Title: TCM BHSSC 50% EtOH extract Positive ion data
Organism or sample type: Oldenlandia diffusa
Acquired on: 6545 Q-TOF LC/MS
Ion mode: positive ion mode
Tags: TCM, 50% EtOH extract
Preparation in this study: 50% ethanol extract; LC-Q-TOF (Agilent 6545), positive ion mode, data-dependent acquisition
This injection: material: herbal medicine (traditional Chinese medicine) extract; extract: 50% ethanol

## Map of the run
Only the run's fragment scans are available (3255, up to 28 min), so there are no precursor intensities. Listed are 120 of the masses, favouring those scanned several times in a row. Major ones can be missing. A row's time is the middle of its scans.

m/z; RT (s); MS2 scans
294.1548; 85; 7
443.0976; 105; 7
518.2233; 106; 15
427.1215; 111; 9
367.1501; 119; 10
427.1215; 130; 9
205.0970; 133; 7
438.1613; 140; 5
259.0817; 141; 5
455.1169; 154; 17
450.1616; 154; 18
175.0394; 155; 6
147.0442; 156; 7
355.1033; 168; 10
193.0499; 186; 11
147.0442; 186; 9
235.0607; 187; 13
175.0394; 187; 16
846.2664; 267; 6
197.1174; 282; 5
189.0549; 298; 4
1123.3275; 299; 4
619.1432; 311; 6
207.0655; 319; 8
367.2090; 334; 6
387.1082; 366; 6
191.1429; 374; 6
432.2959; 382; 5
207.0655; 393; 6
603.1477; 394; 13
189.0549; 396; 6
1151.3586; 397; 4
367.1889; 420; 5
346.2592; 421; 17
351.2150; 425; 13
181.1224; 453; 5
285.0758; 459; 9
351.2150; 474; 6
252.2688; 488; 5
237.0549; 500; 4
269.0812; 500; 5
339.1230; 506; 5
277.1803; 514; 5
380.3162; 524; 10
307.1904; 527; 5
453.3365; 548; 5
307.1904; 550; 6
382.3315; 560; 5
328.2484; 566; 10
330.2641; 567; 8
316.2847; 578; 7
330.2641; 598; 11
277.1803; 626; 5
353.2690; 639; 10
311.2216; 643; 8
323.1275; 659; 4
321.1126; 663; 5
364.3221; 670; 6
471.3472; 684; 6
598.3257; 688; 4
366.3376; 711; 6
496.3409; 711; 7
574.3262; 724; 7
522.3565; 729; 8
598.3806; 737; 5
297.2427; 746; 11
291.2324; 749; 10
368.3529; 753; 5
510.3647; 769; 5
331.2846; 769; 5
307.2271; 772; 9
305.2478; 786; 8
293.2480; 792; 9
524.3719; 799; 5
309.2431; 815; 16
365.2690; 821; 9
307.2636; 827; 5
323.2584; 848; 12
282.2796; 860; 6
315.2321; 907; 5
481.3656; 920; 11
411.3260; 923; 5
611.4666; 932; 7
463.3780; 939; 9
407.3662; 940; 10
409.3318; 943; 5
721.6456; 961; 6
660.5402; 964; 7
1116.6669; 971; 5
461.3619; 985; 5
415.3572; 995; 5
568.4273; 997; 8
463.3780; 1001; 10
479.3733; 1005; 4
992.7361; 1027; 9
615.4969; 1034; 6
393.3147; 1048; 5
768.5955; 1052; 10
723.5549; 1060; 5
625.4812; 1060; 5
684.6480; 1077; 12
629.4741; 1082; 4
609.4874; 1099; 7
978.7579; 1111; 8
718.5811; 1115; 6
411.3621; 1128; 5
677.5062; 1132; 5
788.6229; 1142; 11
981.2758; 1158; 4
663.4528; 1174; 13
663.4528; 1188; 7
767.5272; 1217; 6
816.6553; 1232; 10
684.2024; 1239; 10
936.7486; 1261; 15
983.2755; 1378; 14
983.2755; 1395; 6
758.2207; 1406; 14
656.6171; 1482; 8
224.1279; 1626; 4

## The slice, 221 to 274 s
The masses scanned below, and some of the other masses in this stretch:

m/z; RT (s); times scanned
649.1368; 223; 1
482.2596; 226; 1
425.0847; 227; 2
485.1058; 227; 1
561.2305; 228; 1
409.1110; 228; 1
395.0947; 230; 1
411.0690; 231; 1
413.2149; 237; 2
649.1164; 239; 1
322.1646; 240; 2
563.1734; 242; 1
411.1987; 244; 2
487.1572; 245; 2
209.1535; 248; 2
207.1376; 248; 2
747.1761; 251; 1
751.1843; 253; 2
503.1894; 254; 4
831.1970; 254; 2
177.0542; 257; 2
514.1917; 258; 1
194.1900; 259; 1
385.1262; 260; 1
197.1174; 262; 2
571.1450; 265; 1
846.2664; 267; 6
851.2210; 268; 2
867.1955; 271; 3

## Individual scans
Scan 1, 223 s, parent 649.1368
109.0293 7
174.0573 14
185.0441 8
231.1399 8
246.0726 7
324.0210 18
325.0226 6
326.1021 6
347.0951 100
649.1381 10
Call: [M+Na]+ of C27H30O17; a weak lead is Quercetin 3-gentiobioside, O=c1c(OC2OC(COC3OC(CO)C(O)C(O)C3O)C(O)C(O)C2O)c(-c2ccc(O)c(O)c2)oc2cc(O)cc(O)c12 or something close to it. Estimated probability 0.58.
Peaks: 649.1381 C27H30NaO17+ precursor | 185.0441 C8H9O5+

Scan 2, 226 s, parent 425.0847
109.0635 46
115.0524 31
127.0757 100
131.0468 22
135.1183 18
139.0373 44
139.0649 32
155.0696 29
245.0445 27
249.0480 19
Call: Fragments with one fitting formula: 127.0757 C7H11O2+. Formula: undetermined. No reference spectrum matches.

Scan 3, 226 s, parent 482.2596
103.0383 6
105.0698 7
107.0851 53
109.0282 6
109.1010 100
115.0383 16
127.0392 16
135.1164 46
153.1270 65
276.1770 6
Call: Fragments with one fitting formula: 153.1270 C10H17O+, 135.1164 C10H15+, 127.0392 C6H7O3+, 115.0383 C5H7O3+, 109.1010 C8H13+, 109.0282 C6H5O2+, 107.0851 C8H11+, 105.0698 C8H9+, 103.0383 C4H7O3+. Formula: undetermined. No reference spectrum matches.

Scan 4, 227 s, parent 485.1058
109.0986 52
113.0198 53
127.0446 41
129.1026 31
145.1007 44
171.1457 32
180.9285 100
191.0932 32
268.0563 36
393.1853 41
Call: Fragments with one fitting formula: 145.1007 C11H13+, 129.1026 C6H13N2O+. Formula: undetermined. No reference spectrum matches.

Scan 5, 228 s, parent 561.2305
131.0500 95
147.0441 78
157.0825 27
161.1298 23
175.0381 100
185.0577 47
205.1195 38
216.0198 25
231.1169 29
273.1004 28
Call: Best ion formula, uncertain: C27H38NaO11+. Estimated probability 0.60.
Peaks: 231.1169 C18H15+ | 205.1195 C11H18NaO2+ | 185.0577 C10H10NaO2+ | 175.0381 C10H7O3+ | 157.0825 C6H14NaO3+ | 147.0441 C9H7O2+

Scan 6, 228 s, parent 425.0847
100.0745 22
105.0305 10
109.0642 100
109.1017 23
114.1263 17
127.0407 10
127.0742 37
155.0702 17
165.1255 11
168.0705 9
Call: Fragments with one fitting formula: 155.0702 C8H11O3+, 109.1017 C8H13+. Formula: undetermined. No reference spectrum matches.

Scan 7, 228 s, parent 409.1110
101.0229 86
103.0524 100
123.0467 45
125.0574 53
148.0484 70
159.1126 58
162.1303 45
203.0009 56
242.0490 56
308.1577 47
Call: Fragments with one fitting formula: 101.0229 C4H5O3+. Formula: undetermined. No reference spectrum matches.

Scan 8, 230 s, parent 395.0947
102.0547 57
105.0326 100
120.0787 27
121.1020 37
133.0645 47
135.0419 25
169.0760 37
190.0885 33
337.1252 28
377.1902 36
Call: Fragments with one fitting formula: 102.0547 C4H8NO2+. Formula: undetermined. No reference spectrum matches.

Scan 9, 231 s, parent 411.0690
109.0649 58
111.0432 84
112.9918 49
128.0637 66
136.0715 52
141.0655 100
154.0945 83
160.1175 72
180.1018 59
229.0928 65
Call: Fragments with one fitting formula: 141.0655 C6H9N2O2+, 109.0649 C7H9O+. Formula: undetermined. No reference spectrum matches.

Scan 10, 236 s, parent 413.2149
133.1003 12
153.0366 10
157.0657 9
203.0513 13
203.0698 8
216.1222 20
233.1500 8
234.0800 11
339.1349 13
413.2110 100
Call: Best ion formula, uncertain: C19H34NaO8+.

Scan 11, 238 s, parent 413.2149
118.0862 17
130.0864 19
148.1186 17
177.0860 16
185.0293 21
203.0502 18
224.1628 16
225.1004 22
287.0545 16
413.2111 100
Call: Fragments with one fitting formula: 130.0864 C6H12NO2+, 118.0862 C5H12NO2+. Formula: undetermined. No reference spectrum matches.

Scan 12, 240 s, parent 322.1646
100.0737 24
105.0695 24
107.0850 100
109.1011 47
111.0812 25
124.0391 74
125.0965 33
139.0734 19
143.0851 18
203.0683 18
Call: Best ion formula, uncertain: C17H24NO5+. Estimated probability 0.80.
Peaks: 143.0851 C11H11+ | 125.0965 C8H13O+ | 124.0391 C6H6NO2+ | 109.1011 C8H13+ | 107.0850 C8H11+ | 105.0695 C8H9+

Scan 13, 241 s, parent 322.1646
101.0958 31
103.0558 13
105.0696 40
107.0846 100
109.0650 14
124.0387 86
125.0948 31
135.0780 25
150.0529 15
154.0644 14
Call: C17H24NO5+; most likely C17H23NO5 as [M+H]+. No structure assigned. Estimated probability 0.81.
Peaks: 154.0644 C11H8N+ | 125.0948 C8H13O+ | 124.0387 C6H6NO2+ | 109.0650 C7H9O+ | 107.0846 C8H11+ | 105.0696 C8H9+ | 101.0958 C6H13O+

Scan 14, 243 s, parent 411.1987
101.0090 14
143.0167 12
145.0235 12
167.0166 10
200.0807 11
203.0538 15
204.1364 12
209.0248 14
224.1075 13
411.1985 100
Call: Formula: undetermined. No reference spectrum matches.

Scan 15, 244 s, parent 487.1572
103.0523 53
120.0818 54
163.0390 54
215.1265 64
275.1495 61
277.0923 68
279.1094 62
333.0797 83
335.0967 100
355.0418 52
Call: Formula: undetermined. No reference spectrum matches.

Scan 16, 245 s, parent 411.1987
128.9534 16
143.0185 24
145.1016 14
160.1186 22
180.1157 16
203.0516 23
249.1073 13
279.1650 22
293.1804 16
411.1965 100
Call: Best ion formula, uncertain: C19H32NaO8+. Another ion of the same compound would help confirm this.

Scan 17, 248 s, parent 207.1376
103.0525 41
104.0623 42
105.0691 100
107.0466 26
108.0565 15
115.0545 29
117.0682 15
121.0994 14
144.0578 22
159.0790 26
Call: C13H19O2+; most likely C13H18O2 as [M+H]+. No structure assigned. Estimated probability 0.84.
Candidates for C13H18O2 [M+H]+, with the chance of each: CC(C)CC(=O)OCCc1ccccc1: 0.07 | Nocapyrone H, CC=C(C)c1ccc(CC(C)C)c(=O)o1: 0.03 | something else: 0.90
Peaks: 159.0790 C11H11O+ | 108.0565 C7H8O+• | 105.0691 C8H9+ | 104.0623 C8H8+•

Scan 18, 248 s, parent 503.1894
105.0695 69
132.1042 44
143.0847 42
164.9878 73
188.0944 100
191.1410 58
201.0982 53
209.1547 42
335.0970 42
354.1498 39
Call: Best ion formula, uncertain: C26H31O10+. A better scan would help confirm this. Some main peaks are unassigned, so the spectrum may be mixed.

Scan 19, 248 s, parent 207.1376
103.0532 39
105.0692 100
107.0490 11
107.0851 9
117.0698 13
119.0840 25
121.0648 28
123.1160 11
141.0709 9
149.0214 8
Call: C13H19O2+; most likely C13H18O2 as [M+H]+. No structure assigned. Estimated probability 0.88.
Candidates for C13H18O2 [M+H]+, with the chance of each: CC(C)CC(=O)OCCc1ccccc1: 0.16 | Phenethyl valerate, CCCCC(=O)OCCc1ccccc1: 0.06 | CCC(C)C(=O)OCCc1ccccc1: 0.05 | something else: 0.73
Peaks: 123.1160 C9H15+ (loss of C4H4O2) | 121.0648 C8H9O+ (loss of C5H10O) | 117.0698 C9H9+ (loss of C4H10O2) | 107.0851 C8H11+ | 107.0490 C7H7O+ | 105.0692 C8H9+ | 103.0532 C8H7+

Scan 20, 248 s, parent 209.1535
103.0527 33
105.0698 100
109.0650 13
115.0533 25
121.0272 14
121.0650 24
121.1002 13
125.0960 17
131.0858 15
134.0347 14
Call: C13H21O2+; most likely C13H20O2 as [M+H]+. No structure assigned. Estimated probability 0.90.
Peaks: 131.0858 C10H11+ | 125.0960 C8H13O+ (loss of C5H8O) | 121.0650 C8H9O+ (loss of C5H12O) | 109.0650 C7H9O+ | 105.0698 C8H9+

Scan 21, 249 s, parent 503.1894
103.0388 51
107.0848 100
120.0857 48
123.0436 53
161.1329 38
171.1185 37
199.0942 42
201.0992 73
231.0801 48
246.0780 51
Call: Best ion formula, uncertain: C26H31O10+. A better scan would help confirm this.

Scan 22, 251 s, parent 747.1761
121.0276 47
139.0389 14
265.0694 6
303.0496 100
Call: Composition C34H35O19+; not identified further. Estimated probability 1.00.
Peaks: 303.0496 C15H11O7+ | 265.0694 C13H13O6+ | 139.0389 C7H7O3+ | 121.0276 C7H5O2+

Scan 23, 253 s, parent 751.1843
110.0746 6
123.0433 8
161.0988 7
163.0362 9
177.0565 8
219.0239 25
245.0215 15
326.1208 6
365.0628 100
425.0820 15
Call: Best ion formula, uncertain: C32H40KO18+. Another ion of the same compound would help confirm this. Estimated probability 0.64.
Peaks: 425.0820 C17H22KO10+ | 123.0433 C7H7O2+

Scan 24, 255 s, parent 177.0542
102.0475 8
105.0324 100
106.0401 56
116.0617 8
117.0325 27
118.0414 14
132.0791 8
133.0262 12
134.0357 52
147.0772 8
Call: Composition C10H9O3+; not identified further. Estimated probability 0.99.
Peaks: 134.0357 C8H6O2+• | 118.0414 C8H6O+• | 117.0325 C8H5O+ (loss of C2H4O2) | 106.0401 C7H6O+• | 105.0324 C7H5O+ (loss of C3H4O2)

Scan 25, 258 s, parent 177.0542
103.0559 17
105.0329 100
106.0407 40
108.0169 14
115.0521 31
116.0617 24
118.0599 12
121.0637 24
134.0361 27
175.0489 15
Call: Best ion formula, uncertain: C10H9O3+. Possibly formed in the source. Estimated probability 0.82.
Peaks: 134.0361 C8H6O2+• | 121.0637 C8H9O+ (loss of C2O2) | 116.0617 C9H8+• | 106.0407 C7H6O+• | 105.0329 C7H5O+ (loss of C3H4O2)

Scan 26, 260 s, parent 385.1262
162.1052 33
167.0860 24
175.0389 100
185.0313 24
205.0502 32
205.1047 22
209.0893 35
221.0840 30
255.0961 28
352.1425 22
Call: Formula: undetermined. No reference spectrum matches.

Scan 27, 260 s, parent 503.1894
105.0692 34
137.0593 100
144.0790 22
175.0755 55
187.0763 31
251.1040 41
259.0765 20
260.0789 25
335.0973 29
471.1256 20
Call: Composition C26H31O10+; not identified further. A better scan would help confirm this.

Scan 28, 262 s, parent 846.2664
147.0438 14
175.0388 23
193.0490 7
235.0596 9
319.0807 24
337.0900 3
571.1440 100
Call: Composition C36H48NO22+; not identified further. Some main peaks are unassigned, so the spectrum may be mixed.

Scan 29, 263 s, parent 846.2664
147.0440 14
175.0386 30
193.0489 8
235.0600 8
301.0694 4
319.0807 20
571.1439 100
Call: Composition C36H48NO22+; not identified further. Some main peaks are unassigned, so the spectrum may be mixed.

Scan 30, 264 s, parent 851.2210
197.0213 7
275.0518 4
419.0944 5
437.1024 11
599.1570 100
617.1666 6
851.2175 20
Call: [M+Na]+ of C36H44O22; a weak lead is CC(=O)OCC1=CC(O)C2C(C(=O)OC3C(OC4OC=C5C(=O)OC6C=C(COC(C)=O)C4C56)OC(CO)C(O)C3O)=COC(OC3OC(CO)C(O)C(O)C3O)C12 or something close to it. Estimated probability 0.52.
Candidates for C36H44O22 [M+Na]+, with the chance of each: CC(=O)OCC1=CC(O)C2C(C(=O)OC3C(OC4OC=C5C(=O)OC6C=C(COC(C)=O)C4C56)OC(CO)C(O)C3O)=COC(OC3OC(CO)C(O)C(O)C3O)C12: 0.40 | CC(=O)OCC1=CC(O)C2C(C(=O)OCC3OC(OC4OC=C5C(=O)OC6C=C(COC(C)=O)C4C56)C(O)C(O)C3O)=COC(OC3OC(CO)C(O)C(O)C3O)C12: 0.20 | CC(=O)OCC1=CC(O)C2C(C(=O)OC3C(O)C(CO)OC(OC4OC=C5C(=O)OC6C=C(COC(C)=O)C4C56)C3O)=COC(OC3OC(CO)C(O)C(O)C3O)C12 (in silico): 0.03 | something else: 0.37
Peaks: 851.2175 C36H44NaO22+ precursor | 275.0518 C12H12NaO6+ | 197.0213 C10H6NaO3+

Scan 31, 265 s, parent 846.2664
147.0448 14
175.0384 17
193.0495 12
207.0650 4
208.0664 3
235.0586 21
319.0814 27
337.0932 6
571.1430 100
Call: Appears at about the same time as scan 30, and together they fit one molecule, C36H44O22, as [M+Na]+ there and [M+NH4]+ here. So this ion is probably C36H48NO22+.

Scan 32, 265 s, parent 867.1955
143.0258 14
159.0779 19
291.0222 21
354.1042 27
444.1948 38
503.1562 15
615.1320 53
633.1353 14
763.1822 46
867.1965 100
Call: Comes out with scan 30, and the two masses fit one molecule, C36H44O22, as [M+Na]+ there and [M+K]+ here. [M+K]+ of C36H44O22; a weak lead is CC(=O)OCC1=CC(O)C2C(C(=O)OC3C(OC4OC=C5C(=O)OC6C=C(COC(C)=O)C4C56)OC(CO)C(O)C3O)=COC(OC3OC(CO)C(O)C(O)C3O)C12 or something close to it. Another ion of the same compound would help confirm this. Estimated probability 0.51.
Peaks: 867.1965 C36H44KO22+ precursor | 763.1822 C33H40KO18+ | 503.1562 C18H31O16+ | 444.1948 C21H32O10+• | 143.0258 C8H8K+

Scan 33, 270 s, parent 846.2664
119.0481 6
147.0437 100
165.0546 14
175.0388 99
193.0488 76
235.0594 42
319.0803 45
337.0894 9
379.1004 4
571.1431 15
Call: Comes out with scan 30, and the two masses fit one molecule, C36H44O22, as [M+Na]+ there and [M+NH4]+ here. [M+NH4]+ of C36H44O22; a weak lead is CC(=O)OCC1=CC(O)C2C(C(=O)OC3C(OC4OC=C5C(=O)OC6C=C(COC(C)=O)C4C56)OC(CO)C(O)C3O)=COC(OC3OC(CO)C(O)C(O)C3O)C12 or something close to it. Estimated probability 0.52.
Candidates for C36H44O22 [M+NH4]+, with the chance of each: CC(=O)OCC1=CC(O)C2C(C(=O)OC3C(OC4OC=C5C(=O)OC6C=C(COC(C)=O)C4C56)OC(CO)C(O)C3O)=COC(OC3OC(CO)C(O)C(O)C3O)C12: 0.38 | CC(=O)OCC1=CC(O)C2C(C(=O)OCC3OC(OC4OC=C5C(=O)OC6C=C(COC(C)=O)C4C56)C(O)C(O)C3O)=COC(OC3OC(CO)C(O)C(O)C3O)C12: 0.23 | something else: 0.39
Peaks: 337.0894 C16H17O8+ | 319.0803 C16H15O7+ | 235.0594 C12H11O5+ | 193.0488 C10H9O4+ | 175.0388 C10H7O3+ | 165.0546 C9H9O3+ | 147.0437 C9H7O2+ | 119.0481 C8H7O+

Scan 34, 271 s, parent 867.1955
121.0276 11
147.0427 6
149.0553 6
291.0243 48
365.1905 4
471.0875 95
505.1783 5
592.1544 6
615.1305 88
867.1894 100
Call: Comes out with scan 30, and together they fit one molecule, C36H44O22, as [M+Na]+ there and [M+K]+ here. [M+K]+ of C36H44O22; a weak lead is CC(=O)OCC1=CC(O)C2C(C(=O)OC3C(OC4OC=C5C(=O)OC6C=C(COC(C)=O)C4C56)OC(CO)C(O)C3O)=COC(OC3OC(CO)C(O)C(O)C3O)C12 or something close to it. Another ion of the same compound would help confirm this. Estimated probability 0.51.
Peaks: 867.1894 C36H44KO22+ precursor | 471.0875 C18H24KO12+ | 365.1905 C27H25O+ | 291.0243 C12H12KO6+ | 147.0427 C9H7O2+ | 121.0276 C7H5O2+

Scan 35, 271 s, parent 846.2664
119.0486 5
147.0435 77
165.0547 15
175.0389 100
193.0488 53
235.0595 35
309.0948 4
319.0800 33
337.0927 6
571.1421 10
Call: Comes out with scan 30, and the two masses fit one molecule, C36H44O22, as [M+Na]+ there and [M+NH4]+ here. [M+NH4]+ of C36H44O22; a weak lead is CC(=O)OCC1=CC(O)C2C(C(=O)OC3C(OC4OC=C5C(=O)OC6C=C(COC(C)=O)C4C56)OC(CO)C(O)C3O)=COC(OC3OC(CO)C(O)C(O)C3O)C12 or something close to it. Estimated probability 0.52.
Candidates for C36H44O22 [M+NH4]+, with the chance of each: CC(=O)OCC1=CC(O)C2C(C(=O)OC3C(OC4OC=C5C(=O)OC6C=C(COC(C)=O)C4C56)OC(CO)C(O)C3O)=COC(OC3OC(CO)C(O)C(O)C3O)C12: 0.38 | CC(=O)OCC1=CC(O)C2C(C(=O)OCC3OC(OC4OC=C5C(=O)OC6C=C(COC(C)=O)C4C56)C(O)C(O)C3O)=COC(OC3OC(CO)C(O)C(O)C3O)C12: 0.23 | something else: 0.39
Peaks: 319.0800 C16H15O7+ | 309.0948 C15H17O7+ | 235.0595 C12H11O5+ | 193.0488 C10H9O4+ | 175.0389 C10H7O3+ | 165.0547 C9H9O3+ | 147.0435 C9H7O2+ | 119.0486 C8H7O+

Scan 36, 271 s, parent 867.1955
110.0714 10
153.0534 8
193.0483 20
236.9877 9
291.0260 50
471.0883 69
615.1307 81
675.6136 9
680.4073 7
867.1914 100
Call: Appears at about the same time as scan 30, and the two masses fit one molecule, C36H44O22, as [M+Na]+ there and [M+K]+ here. [M+K]+ of C36H44O22; a weak lead is CC(=O)OCC1=CC(O)C2C(C(=O)OC3C(OC4OC=C5C(=O)OC6C=C(COC(C)=O)C4C56)OC(CO)C(O)C3O)=COC(OC3OC(CO)C(O)C(O)C3O)C12 or something close to it. Another ion of the same compound would help confirm this. Estimated probability 0.51.
Peaks: 867.1914 C36H44KO22+ precursor | 291.0260 C12H12KO6+ | 236.9877 C6H5O10+ | 193.0483 C10H9O4+ | 153.0534 C8H9O3+

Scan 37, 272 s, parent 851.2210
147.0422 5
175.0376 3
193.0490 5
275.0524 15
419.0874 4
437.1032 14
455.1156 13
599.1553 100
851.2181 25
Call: [M+Na]+ of C36H44O22; a weak lead is CC(=O)OCC1=CC(O)C2C(C(=O)OC3C(OC4OC=C5C(=O)OC6C=C(COC(C)=O)C4C56)OC(CO)C(O)C3O)=COC(OC3OC(CO)C(O)C(O)C3O)C12 or something close to it. Estimated probability 0.52. Class: Organooxygen compounds.
Candidates for C36H44O22 [M+Na]+, with the chance of each: CC(=O)OCC1=CC(O)C2C(C(=O)OC3C(OC4OC=C5C(=O)OC6C=C(COC(C)=O)C4C56)OC(CO)C(O)C3O)=COC(OC3OC(CO)C(O)C(O)C3O)C12: 0.40 | CC(=O)OCC1=CC(O)C2C(C(=O)OCC3OC(OC4OC=C5C(=O)OC6C=C(COC(C)=O)C4C56)C(O)C(O)C3O)=COC(OC3OC(CO)C(O)C(O)C3O)C12: 0.20 | CC(=O)OCC1=CC(O)C2C(C(=O)OC3C(O)C(CO)OC(OC4OC=C5C(=O)OC6C=C(COC(C)=O)C4C56)C3O)=COC(OC3OC(CO)C(O)C(O)C3O)C12 (in silico): 0.03 | something else: 0.37
Peaks: 851.2181 C36H44NaO22+ precursor | 437.1032 C18H22NaO11+ | 275.0524 C12H12NaO6+ | 193.0490 C10H9O4+

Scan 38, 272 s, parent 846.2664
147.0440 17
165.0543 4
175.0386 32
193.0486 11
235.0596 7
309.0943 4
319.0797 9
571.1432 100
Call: Comes out with scan 30, and together they fit one molecule, C36H44O22, as [M+Na]+ there and [M+NH4]+ here. The ion is then C36H48NO22+.

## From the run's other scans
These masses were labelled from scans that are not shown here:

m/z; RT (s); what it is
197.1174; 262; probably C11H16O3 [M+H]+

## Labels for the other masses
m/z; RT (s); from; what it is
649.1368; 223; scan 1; tentatively Quercetin 3-gentiobioside or an isomer, C27H30O17 [M+Na]+
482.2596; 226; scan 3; no label
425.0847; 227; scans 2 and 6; no label
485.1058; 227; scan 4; no label
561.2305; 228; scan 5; tentatively C27H38NaO11+
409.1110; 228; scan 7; no label
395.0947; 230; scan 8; no label
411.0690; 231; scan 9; no label
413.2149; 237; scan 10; tentatively C19H34NaO8+
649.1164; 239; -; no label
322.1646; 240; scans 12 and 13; probably C17H23NO5 [M+H]+
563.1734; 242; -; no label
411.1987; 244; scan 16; tentatively C19H32NaO8+
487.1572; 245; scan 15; no label
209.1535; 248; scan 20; probably C13H20O2 [M+H]+
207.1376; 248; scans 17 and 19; probably C13H18O2 [M+H]+
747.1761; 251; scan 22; C34H35O19+
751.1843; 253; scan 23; tentatively C32H40KO18+
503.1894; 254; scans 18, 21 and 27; tentatively C26H31O10+ (the spectrum may be mixed)
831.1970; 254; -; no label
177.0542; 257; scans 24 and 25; C10H9O3+
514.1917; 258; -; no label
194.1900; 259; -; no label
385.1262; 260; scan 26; no label
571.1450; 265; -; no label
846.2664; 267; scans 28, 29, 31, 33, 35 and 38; tentatively CC(=O)OCC1=CC(O)C2C(C(=O)OC3C(OC4OC=C5C(=O)OC6C=C(COC(C)=O)C4C56)OC(CO)C(O)C3O)=COC(OC3OC(CO)C(O)C(O)C3O)C12 or an isomer, C36H44O22 [M+NH4]+
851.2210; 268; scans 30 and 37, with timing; probably [M+Na]+ of the molecule that gives 846.2664 (C36H44O22)
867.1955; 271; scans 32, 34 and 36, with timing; probably [M+K]+ of the molecule that gives 846.2664 (C36H44O22)

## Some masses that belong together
- At 267 s, 3 masses probably come from one molecule, tentatively CC(=O)OCC1=CC(O)C2C(C(=O)OC3C(OC4OC=C5C(=O)OC6C=C(COC(C)=O)C4C56)OC(CO)C(O)C3O)=COC(OC3OC(CO)C(O)C(O)C3O)C12 or an isomer (C36H44O22): 846.2664 [M+NH4]+, 851.2210 [M+Na]+ and 867.1955 [M+K]+.